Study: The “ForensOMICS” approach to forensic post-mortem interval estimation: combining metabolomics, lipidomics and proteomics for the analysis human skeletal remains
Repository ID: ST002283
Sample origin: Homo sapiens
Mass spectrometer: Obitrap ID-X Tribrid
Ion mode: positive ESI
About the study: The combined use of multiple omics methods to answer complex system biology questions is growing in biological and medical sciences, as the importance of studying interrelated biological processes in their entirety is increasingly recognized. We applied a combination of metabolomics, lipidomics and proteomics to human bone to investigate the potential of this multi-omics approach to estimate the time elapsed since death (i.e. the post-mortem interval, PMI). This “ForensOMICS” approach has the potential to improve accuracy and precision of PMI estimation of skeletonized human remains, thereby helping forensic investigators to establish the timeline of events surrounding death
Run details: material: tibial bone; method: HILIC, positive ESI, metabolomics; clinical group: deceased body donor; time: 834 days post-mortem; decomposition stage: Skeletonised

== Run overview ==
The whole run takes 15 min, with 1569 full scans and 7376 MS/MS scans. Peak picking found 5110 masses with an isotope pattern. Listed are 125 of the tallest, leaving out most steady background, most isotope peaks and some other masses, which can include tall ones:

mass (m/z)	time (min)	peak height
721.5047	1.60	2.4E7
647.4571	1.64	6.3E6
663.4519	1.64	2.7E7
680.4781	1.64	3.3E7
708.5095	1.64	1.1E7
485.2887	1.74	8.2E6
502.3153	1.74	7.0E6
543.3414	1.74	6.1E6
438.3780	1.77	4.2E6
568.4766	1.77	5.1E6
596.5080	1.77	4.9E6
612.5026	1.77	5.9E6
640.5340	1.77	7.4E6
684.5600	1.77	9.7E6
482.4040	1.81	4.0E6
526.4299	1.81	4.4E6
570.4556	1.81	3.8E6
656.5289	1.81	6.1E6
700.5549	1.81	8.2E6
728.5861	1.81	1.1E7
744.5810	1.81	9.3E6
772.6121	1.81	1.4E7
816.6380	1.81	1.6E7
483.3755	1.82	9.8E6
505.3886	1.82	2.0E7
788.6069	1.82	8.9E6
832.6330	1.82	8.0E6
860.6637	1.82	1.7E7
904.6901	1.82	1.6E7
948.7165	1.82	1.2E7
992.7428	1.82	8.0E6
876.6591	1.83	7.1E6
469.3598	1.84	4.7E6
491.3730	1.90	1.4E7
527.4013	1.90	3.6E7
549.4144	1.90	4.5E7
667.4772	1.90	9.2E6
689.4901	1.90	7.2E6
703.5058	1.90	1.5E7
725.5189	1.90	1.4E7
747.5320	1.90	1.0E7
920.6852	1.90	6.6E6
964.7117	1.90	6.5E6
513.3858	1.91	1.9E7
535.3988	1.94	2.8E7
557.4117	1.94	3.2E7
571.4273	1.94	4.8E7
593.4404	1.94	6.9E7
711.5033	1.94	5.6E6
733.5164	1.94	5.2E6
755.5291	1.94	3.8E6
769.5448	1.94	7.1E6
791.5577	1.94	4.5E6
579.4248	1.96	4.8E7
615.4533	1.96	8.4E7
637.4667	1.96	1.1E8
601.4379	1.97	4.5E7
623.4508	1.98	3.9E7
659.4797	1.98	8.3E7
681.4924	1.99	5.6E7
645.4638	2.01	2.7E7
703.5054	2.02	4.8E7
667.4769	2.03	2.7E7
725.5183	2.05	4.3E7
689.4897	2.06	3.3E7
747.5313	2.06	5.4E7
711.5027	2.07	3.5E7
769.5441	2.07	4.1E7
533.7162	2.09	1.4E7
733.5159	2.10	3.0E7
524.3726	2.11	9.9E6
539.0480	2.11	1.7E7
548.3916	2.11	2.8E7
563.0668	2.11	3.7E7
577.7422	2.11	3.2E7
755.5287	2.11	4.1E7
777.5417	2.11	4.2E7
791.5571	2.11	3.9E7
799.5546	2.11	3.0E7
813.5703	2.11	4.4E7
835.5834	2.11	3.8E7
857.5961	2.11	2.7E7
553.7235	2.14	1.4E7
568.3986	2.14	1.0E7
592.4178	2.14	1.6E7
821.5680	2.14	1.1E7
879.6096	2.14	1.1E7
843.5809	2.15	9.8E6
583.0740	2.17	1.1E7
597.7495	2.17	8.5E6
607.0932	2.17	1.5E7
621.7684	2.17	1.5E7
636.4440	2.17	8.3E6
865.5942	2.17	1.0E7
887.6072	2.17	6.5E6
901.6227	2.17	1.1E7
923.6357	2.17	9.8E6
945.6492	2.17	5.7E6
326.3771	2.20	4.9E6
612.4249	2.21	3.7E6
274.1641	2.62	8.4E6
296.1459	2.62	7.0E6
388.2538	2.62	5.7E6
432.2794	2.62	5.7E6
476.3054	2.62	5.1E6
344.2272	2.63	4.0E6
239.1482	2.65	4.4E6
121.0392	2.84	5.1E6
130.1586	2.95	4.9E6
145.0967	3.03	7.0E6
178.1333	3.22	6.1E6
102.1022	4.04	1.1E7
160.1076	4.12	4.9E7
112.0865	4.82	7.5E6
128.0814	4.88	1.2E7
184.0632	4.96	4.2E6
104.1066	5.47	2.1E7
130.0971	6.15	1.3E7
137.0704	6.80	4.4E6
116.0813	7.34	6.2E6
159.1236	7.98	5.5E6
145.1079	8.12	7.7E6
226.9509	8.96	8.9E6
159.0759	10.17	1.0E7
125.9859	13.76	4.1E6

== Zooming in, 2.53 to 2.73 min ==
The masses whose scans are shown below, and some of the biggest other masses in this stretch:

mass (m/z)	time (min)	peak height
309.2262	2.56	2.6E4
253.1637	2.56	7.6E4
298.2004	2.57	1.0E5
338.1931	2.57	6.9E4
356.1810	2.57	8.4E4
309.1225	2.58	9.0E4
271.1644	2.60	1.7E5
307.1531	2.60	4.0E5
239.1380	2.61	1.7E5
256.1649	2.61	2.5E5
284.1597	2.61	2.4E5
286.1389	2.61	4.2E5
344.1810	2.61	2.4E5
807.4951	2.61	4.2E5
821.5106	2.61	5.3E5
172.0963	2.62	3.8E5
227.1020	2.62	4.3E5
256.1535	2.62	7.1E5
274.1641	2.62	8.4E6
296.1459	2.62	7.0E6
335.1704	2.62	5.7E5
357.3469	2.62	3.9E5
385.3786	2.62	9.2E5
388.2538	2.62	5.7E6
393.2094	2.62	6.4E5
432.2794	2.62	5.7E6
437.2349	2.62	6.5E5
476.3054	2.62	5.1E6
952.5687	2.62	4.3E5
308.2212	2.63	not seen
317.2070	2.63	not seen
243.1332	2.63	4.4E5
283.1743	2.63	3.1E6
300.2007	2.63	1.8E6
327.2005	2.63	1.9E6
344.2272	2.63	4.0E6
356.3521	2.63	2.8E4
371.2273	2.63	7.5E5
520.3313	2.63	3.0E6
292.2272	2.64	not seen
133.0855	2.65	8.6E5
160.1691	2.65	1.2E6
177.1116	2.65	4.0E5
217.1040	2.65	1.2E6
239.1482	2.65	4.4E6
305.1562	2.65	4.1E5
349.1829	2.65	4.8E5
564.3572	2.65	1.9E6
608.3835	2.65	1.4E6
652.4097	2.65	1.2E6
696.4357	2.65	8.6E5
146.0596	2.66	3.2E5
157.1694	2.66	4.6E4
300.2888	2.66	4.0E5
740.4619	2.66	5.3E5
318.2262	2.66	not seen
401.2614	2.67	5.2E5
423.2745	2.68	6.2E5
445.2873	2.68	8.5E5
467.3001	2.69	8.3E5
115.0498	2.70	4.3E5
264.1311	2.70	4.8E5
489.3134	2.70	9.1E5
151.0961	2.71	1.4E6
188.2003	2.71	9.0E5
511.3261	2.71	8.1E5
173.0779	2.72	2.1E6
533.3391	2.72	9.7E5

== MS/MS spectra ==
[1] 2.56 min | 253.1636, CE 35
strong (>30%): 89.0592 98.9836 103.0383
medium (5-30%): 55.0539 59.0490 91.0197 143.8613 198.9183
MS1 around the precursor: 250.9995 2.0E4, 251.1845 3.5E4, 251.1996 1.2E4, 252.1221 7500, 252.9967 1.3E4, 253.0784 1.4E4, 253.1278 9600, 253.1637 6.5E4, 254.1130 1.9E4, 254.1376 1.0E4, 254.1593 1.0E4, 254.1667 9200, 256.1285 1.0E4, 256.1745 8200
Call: Assigned ions: 103.0383 C4H7O3+, 89.0592 C4H9O2+. C11H25O6+; most likely C11H24O6 as [M+H]+. No structure assigned. Estimated probability 0.95. Class: Organooxygen compounds.
Candidates for C11H24O6 [M+H]+, with the chance of each: 2,5,8,11,14-Pentaoxahexadecan-16-ol, COCCOCCOCCOCCOCCO (0.09); COCCOCCOCOCCOCCOC (0.03); none of these (0.88)

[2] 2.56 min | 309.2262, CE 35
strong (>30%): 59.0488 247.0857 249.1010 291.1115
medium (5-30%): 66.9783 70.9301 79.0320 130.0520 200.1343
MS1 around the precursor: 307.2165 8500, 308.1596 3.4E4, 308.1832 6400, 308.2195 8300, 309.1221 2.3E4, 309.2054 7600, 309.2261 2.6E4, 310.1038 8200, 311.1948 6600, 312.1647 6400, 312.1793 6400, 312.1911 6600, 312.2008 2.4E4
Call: Tentative composition C15H33O6+. Much of the strong signal is not assigned to this ion. The spectrum may be mixed.

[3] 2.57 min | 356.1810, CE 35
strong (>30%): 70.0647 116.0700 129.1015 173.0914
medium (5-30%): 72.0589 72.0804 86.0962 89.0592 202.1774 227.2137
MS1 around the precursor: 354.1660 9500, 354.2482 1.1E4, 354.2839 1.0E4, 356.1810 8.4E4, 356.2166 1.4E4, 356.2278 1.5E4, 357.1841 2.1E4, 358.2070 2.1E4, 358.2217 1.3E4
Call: Assigned product ions: 173.0914 C7H13N2O3+, 129.1015 C6H13N2O+, 116.0700 C5H10NO2+, 89.0592 C4H9O2+, 72.0804 C4H10N+, 70.0647 C4H8N+. Tentative composition C16H26N3O6+. Estimated probability 0.68.

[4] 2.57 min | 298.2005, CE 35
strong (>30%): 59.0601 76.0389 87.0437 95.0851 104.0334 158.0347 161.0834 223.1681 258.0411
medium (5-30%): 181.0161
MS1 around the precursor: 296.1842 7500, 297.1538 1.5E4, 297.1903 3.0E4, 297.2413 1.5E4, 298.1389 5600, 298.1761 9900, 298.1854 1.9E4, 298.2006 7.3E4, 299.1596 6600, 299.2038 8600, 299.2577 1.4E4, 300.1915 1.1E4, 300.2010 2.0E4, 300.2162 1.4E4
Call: Peaks explained: 223.1681 C14H23O2+, 104.0334 C3H6NO3+, 95.0851 C7H11+, 87.0437 C4H7O2+, 76.0389 C2H6NO2+. Tentative composition C16H28NO4+. Estimated probability 0.52.

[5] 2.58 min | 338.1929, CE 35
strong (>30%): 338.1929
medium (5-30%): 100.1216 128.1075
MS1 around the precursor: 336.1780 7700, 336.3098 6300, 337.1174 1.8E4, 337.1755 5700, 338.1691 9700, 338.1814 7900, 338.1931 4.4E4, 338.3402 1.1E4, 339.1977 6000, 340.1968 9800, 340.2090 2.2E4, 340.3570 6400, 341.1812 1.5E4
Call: Ion formula C16H29NNaO5+; adduct and structure open. This scan alone may not settle the call.

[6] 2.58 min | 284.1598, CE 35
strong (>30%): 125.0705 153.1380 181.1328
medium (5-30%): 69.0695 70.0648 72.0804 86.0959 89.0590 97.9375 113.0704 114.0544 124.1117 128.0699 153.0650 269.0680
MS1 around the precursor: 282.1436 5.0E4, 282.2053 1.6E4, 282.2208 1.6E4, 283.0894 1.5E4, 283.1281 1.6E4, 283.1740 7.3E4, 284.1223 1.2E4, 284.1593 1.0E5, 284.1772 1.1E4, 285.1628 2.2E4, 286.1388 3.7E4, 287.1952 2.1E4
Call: Tentative composition C13H22N3O4+. This ion alone may not settle the call. Estimated probability 0.77.

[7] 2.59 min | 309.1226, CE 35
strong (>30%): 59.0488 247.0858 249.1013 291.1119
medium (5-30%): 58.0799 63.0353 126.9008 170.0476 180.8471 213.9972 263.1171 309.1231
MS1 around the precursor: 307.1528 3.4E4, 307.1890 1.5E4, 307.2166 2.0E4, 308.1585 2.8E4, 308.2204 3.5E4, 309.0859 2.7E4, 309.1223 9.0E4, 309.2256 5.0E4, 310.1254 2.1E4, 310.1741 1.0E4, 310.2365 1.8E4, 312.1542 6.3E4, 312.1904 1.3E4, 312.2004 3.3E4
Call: Fragment formulas: 291.1119 C18H15N2O2+, 249.1013 C16H13N2O+. C18H17N2O3+; most likely C18H16N2O3 as [M+H]+. No structure assigned. Estimated probability 0.84.

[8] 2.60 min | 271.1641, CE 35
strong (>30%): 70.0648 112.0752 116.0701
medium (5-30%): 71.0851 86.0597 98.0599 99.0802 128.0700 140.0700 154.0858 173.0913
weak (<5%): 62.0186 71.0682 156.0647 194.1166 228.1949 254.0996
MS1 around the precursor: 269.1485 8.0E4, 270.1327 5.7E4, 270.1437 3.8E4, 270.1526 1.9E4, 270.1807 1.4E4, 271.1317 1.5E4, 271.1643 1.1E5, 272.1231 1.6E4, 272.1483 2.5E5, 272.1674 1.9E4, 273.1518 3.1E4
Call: Assigned ions: 128.0700 C6H10NO2+, 116.0701 C5H10NO2+, 112.0752 C6H10NO+, 70.0648 C4H8N+. Tentatively 1-[2-(hexanoylamino)acetyl]pyrrolidine-2-carboxylic acid, CCCCCC(=O)NCC(=O)N1CCCC1C(=O)O or a related isomer (C13H22N2O4, [M+H]+). Estimated probability 0.51. Class: Carboxylic acids and derivatives.

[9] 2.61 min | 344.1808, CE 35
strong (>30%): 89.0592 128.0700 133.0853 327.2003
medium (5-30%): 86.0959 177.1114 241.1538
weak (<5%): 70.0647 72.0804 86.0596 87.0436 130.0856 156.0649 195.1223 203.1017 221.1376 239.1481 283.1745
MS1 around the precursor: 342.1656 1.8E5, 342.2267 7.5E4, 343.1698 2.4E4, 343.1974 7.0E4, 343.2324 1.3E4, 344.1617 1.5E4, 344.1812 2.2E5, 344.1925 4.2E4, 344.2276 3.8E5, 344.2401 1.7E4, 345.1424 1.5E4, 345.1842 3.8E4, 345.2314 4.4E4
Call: Fragment formulas: 177.1114 C8H17O4+, 133.0853 C6H13O3+, 128.0700 C6H10NO2+, 89.0592 C4H9O2+. Tentative composition C15H26N3O6+. Estimated probability 0.51. The spectrum may be mixed.

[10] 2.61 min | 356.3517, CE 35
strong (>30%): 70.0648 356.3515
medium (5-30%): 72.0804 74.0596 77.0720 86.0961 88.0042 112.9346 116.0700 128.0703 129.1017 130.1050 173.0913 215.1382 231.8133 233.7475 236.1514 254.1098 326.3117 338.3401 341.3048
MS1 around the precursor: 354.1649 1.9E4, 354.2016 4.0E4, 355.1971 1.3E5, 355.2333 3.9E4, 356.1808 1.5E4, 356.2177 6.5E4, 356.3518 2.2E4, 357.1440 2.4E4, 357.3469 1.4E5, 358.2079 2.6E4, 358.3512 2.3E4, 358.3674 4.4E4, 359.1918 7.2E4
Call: No confident match or formula. The spectrum may be mixed.

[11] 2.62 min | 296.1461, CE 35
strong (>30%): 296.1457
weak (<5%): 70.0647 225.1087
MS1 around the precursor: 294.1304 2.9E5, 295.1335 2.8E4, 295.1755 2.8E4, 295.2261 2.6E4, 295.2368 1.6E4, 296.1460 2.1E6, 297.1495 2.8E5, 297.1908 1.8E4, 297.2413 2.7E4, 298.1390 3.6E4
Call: Peaks explained: 225.1087 C10H18NaO4+, 70.0647 C4H8N+. Tentative composition C13H23NNaO5+. Estimated probability 0.83.

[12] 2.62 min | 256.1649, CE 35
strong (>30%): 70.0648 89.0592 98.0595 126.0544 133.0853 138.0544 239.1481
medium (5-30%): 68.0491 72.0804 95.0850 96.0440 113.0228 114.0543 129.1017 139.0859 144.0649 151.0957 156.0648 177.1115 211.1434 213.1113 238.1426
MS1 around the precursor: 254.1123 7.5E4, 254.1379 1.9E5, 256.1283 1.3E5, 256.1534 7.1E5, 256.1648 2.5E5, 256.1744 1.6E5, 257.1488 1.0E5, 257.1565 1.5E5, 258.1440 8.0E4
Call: Fragment formulas: 211.1434 C11H19N2O2+, 156.0648 C7H10NO3+, 138.0544 C7H8NO2+, 126.0544 C6H8NO2+, 98.0595 C5H8NO+, 70.0648 C4H8N+. Tentative composition C12H22N3O3+. Estimated probability 0.74. Class: Carboxylic acids and derivatives. The spectrum may be mixed.

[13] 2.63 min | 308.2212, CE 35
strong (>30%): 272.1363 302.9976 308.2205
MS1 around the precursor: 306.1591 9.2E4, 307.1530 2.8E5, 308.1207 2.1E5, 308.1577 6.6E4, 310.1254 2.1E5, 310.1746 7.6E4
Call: Tentative composition C18H30NO3+. This scan alone may not settle the call.

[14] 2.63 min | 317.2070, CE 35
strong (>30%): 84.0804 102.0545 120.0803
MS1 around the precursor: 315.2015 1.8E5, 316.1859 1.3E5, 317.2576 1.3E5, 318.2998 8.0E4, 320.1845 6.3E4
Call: Tentative composition C15H29N2O5+. This scan alone may not settle the call. Estimated probability 0.69.

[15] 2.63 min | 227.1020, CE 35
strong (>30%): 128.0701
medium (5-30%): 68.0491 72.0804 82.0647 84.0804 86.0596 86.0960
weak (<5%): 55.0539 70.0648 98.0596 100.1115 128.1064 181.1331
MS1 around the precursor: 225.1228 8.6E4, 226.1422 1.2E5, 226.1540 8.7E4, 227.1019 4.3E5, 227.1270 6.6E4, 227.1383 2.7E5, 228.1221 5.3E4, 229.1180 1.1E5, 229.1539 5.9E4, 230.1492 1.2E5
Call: Peaks explained: 128.0701 C6H10NO2+, 86.0960 C5H12N+, 72.0804 C4H10N+. C10H15N2O4+; most likely C10H14N2O4 as [M+H]+. No structure assigned. Estimated probability 0.75. Class: Carboxylic acids and derivatives.

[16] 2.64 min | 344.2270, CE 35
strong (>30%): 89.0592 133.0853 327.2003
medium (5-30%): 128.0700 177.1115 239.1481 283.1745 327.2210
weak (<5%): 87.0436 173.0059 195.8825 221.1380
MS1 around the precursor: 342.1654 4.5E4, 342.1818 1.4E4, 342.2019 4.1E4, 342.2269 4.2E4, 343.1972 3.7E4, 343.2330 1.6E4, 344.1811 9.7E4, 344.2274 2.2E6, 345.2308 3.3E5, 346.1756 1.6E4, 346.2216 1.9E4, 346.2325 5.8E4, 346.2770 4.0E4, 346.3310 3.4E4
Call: Fragments: 327.2003 C14H31O8+, 177.1115 C8H17O4+, 133.0853 C6H13O3+, 89.0592 C4H9O2+. Likely heptaethylene glycol, OCCOCCOCCOCCOCCOCCOCCO (C14H30O8, [M+NH4]+). Estimated probability 0.72. Class: Organooxygen compounds.
Candidates for C14H30O8 [M+NH4]+, with the chance of each: heptaethylene glycol, OCCOCCOCCOCCOCCOCCOCCO (0.72); none of these (0.28)

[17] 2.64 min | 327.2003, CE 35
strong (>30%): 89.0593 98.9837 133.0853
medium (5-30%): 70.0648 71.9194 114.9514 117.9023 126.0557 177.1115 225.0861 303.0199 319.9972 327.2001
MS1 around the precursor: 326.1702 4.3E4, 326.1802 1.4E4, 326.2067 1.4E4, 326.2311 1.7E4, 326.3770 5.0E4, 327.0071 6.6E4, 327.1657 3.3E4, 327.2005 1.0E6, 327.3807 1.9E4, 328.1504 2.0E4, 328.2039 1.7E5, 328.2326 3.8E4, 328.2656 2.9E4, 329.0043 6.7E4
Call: Comes out with scan 16, and together they fit one molecule, C14H30O8, as [M+NH4]+ there and [M+H]+ here. Going by this scan only: Unknown.

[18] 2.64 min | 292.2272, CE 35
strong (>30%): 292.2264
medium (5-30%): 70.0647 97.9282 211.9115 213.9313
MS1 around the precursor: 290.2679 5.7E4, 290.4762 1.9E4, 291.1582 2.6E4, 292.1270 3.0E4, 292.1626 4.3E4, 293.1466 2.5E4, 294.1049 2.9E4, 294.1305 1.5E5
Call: Tentative composition C18H30NO2+. This scan alone may not settle the call.

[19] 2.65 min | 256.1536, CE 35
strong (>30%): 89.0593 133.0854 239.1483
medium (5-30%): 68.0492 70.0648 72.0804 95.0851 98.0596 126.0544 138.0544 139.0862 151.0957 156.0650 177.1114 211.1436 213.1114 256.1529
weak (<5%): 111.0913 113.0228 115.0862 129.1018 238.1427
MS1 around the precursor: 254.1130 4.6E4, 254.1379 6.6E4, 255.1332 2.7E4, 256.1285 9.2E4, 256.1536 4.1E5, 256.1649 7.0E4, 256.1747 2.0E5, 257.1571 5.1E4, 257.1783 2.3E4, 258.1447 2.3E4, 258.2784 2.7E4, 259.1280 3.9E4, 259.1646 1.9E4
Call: Ion formula C13H22NO4+; adduct and structure open. This scan alone may not settle the call. Estimated probability 0.94.

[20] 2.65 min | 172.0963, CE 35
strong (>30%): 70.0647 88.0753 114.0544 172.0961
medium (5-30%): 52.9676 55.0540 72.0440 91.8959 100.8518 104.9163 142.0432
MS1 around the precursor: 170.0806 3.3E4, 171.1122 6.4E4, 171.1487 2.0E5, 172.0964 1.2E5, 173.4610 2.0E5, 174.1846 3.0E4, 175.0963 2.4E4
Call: Assigned ions: 114.0544 C5H8NO2+, 88.0753 C4H10NO+, 72.0440 C3H6NO+, 70.0647 C4H8N+, 55.0540 C4H7+. C8H14NO3+; most likely C8H13NO3 as [M+H]+. No structure assigned. Estimated probability 0.85.

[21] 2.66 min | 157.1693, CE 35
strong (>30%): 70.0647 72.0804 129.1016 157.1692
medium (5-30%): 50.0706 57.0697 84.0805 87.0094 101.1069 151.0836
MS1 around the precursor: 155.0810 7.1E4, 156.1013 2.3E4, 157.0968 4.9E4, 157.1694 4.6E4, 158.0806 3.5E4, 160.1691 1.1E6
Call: Peaks explained: 101.1069 C5H13N2+, 72.0804 C4H10N+, 70.0647 C4H8N+. Tentative composition C9H21N2+. Estimated probability 0.73. The spectrum may be mixed.

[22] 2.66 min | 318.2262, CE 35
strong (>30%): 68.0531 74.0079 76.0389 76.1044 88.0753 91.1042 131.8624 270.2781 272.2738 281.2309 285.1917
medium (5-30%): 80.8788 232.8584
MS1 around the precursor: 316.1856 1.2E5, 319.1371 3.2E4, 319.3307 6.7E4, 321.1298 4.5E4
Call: Tentative composition C16H32NO5+. This scan alone may not settle the call.

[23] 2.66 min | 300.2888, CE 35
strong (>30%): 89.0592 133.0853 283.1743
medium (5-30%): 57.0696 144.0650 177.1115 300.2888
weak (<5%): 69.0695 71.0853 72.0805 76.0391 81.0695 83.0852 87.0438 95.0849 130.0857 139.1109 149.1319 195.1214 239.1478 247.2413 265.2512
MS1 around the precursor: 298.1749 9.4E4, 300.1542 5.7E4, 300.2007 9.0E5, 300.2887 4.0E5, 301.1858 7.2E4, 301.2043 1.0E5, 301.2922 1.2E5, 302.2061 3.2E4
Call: Peaks explained: 69.0695 C5H9+, 57.0696 C4H9+. Ion formula C18H38NO2+; adduct and structure open. The spectrum may be mixed.

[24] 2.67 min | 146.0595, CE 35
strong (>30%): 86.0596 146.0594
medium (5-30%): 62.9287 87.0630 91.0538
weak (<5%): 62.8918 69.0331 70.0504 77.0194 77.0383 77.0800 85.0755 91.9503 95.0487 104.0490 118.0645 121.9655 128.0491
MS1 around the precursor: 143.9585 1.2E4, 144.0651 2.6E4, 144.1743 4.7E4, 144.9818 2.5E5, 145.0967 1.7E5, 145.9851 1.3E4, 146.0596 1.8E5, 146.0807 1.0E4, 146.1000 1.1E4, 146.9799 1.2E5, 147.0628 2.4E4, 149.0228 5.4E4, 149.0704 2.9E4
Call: Assigned product ions: 118.0645 C8H8N+, 104.0490 C7H6N+, 91.0538 C7H7+. Ion formula C9H8NO+; adduct and structure open.

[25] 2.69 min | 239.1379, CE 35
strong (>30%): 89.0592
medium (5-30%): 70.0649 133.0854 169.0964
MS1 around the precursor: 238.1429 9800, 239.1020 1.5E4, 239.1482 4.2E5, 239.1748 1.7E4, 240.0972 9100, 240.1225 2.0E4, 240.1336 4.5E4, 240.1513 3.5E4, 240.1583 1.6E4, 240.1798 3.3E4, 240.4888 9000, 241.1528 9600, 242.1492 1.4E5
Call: C12H19N2O3+; most likely C12H18N2O3 as [M+H]+. No structure assigned. This scan alone may not settle the call. Estimated probability 0.80. The spectrum may be mixed.
Candidates for C12H18N2O3 [M+H]+, with the chance of each: Secobarbital, C=CCC1(C(C)CCC)C(O)=NC(=O)N=C1O (0.14); none of these (0.86)

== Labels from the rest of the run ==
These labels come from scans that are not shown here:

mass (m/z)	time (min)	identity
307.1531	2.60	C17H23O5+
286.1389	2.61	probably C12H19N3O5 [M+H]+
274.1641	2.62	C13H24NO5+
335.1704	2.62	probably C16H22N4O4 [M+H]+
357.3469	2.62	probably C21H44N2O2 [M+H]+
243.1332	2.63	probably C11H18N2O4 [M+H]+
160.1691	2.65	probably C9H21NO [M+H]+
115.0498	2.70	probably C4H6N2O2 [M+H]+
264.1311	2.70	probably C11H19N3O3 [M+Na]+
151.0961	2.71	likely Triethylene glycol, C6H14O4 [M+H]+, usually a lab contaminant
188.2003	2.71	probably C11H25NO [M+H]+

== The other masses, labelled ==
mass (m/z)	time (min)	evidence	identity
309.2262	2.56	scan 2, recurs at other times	tentatively C15H33O6+ (the spectrum may be mixed) (perhaps background, or a peak's tail)
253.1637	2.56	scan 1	probably C11H24O6 [M+H]+
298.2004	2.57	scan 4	tentatively C16H28NO4+
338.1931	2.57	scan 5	probably C16H29NNaO5+
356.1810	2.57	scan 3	tentatively C16H26N3O6+
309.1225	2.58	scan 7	probably C18H16N2O3 [M+H]+
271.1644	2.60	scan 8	tentatively 1-[2-(hexanoylamino)acetyl]pyrrolidine-2-carboxylic acid or an isomer, C13H22N2O4 [M+H]+
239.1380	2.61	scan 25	probably C12H18N2O3 [M+H]+ (the spectrum may be mixed)
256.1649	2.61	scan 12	tentatively C12H22N3O3+ (the spectrum may be mixed)
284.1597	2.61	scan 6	tentatively C13H22N3O4+
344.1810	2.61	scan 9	tentatively C15H26N3O6+ (the spectrum may be mixed)
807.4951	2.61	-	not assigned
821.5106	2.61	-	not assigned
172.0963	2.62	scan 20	probably C8H13NO3 [M+H]+
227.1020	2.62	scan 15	probably C10H14N2O4 [M+H]+
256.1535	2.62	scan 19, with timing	probably [M+H-H2O]+ of the molecule that gives 274.1641 (C13H23NO5)
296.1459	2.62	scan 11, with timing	probably [M+Na]+ of the molecule that gives 274.1641 (C13H23NO5)
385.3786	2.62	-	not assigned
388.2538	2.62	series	probably a PEG-type polymer or detergent, in a series 44.026 Da apart in neutral mass
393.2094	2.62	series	probably a PEG-type polymer or detergent, in a series 44.026 Da apart in neutral mass
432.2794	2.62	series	probably a PEG-type polymer or detergent, in a series 44.026 Da apart in neutral mass
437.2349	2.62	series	probably a PEG-type polymer or detergent, in a series 44.026 Da apart in neutral mass
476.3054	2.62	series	probably a PEG-type polymer or detergent, in a series 44.026 Da apart in neutral mass
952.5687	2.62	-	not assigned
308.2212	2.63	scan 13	tentatively C18H30NO3+ (not in the survey scan, so doubtful)
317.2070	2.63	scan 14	tentatively C15H29N2O5+ (not in the survey scan, so doubtful)
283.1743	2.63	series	probably a PEG-type polymer or detergent, in a series 44.026 Da apart in neutral mass
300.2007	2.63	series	probably a PEG-type polymer or detergent, in a series 44.026 Da apart in neutral mass
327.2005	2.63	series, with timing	probably [M+H]+ of the molecule that gives 344.2272 (likely heptaethylene glycol), usually a lab contaminant
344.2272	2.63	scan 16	likely heptaethylene glycol, C14H30O8 [M+NH4]+, usually a lab contaminant
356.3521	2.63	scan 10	not assigned
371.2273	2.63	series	probably a PEG-type polymer or detergent, in a series 44.026 Da apart in neutral mass
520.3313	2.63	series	probably a PEG-type polymer or detergent, in a series 44.026 Da apart in neutral mass
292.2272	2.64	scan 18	tentatively C18H30NO2+ (not in the survey scan, so doubtful)
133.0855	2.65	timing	probably an in-source fragment of the molecule that gives 344.2272 (likely heptaethylene glycol), usually a lab contaminant
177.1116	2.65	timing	probably an in-source fragment of the molecule that gives 344.2272 (likely heptaethylene glycol), usually a lab contaminant
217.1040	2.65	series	probably a PEG-type polymer or detergent, in a series 44.026 Da apart in neutral mass
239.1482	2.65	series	probably a PEG-type polymer or detergent, in a series 44.026 Da apart in neutral mass
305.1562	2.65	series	probably a PEG-type polymer or detergent, in a series 44.026 Da apart in neutral mass
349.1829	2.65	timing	probably [M+Na]+ of the molecule that gives 344.2272 (likely heptaethylene glycol), usually a lab contaminant
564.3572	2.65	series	probably a PEG-type polymer or detergent, in a series 44.026 Da apart in neutral mass
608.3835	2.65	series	probably a PEG-type polymer or detergent, in a series 44.026 Da apart in neutral mass
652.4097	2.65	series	probably a PEG-type polymer or detergent, in a series 44.026 Da apart in neutral mass
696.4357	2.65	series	probably a PEG-type polymer or detergent, in a series 44.026 Da apart in neutral mass
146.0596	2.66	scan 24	probably C9H8NO+
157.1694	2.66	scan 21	tentatively C9H21N2+ (the spectrum may be mixed)
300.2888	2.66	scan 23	probably C18H38NO2+ (the spectrum may be mixed)
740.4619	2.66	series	probably a PEG-type polymer or detergent, in a series 44.026 Da apart in neutral mass
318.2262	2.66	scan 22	tentatively C16H32NO5+ (not in the survey scan, so doubtful)
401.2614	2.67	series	probably a PEG-type polymer or detergent, in a series 44.026 Da apart in neutral mass
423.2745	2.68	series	probably a PEG-type polymer or detergent, in a series 44.026 Da apart in neutral mass
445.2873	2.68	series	probably a PEG-type polymer or detergent, in a series 44.026 Da apart in neutral mass
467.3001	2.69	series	probably a PEG-type polymer or detergent, in a series 44.026 Da apart in neutral mass
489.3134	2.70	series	probably a PEG-type polymer or detergent, in a series 44.026 Da apart in neutral mass
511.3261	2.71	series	probably a PEG-type polymer or detergent, in a series 44.026 Da apart in neutral mass
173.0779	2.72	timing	probably [M+Na]+ of the molecule that gives 151.0961 (likely Triethylene glycol), usually a lab contaminant
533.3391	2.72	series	probably a PEG-type polymer or detergent, in a series 44.026 Da apart in neutral mass

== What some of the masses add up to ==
- At 2.62 min, 3 masses probably come from one molecule, C13H23NO5: 274.1641 [M+H]+, 296.1459 [M+Na]+ and 256.1535 [M+H-H2O]+.
- At 2.63 min, 5 masses probably come from one molecule, likely heptaethylene glycol (C14H30O8), usually a lab contaminant: 344.2272 [M+NH4]+, 327.2005 [M+H]+, 349.1829 [M+Na]+, 133.0855 fragment and 177.1116 fragment.
- At 2.71 min, 2 masses probably come from one molecule, likely Triethylene glycol (C6H14O4), usually a lab contaminant: 151.0961 [M+H]+ and 173.0779 [M+Na]+.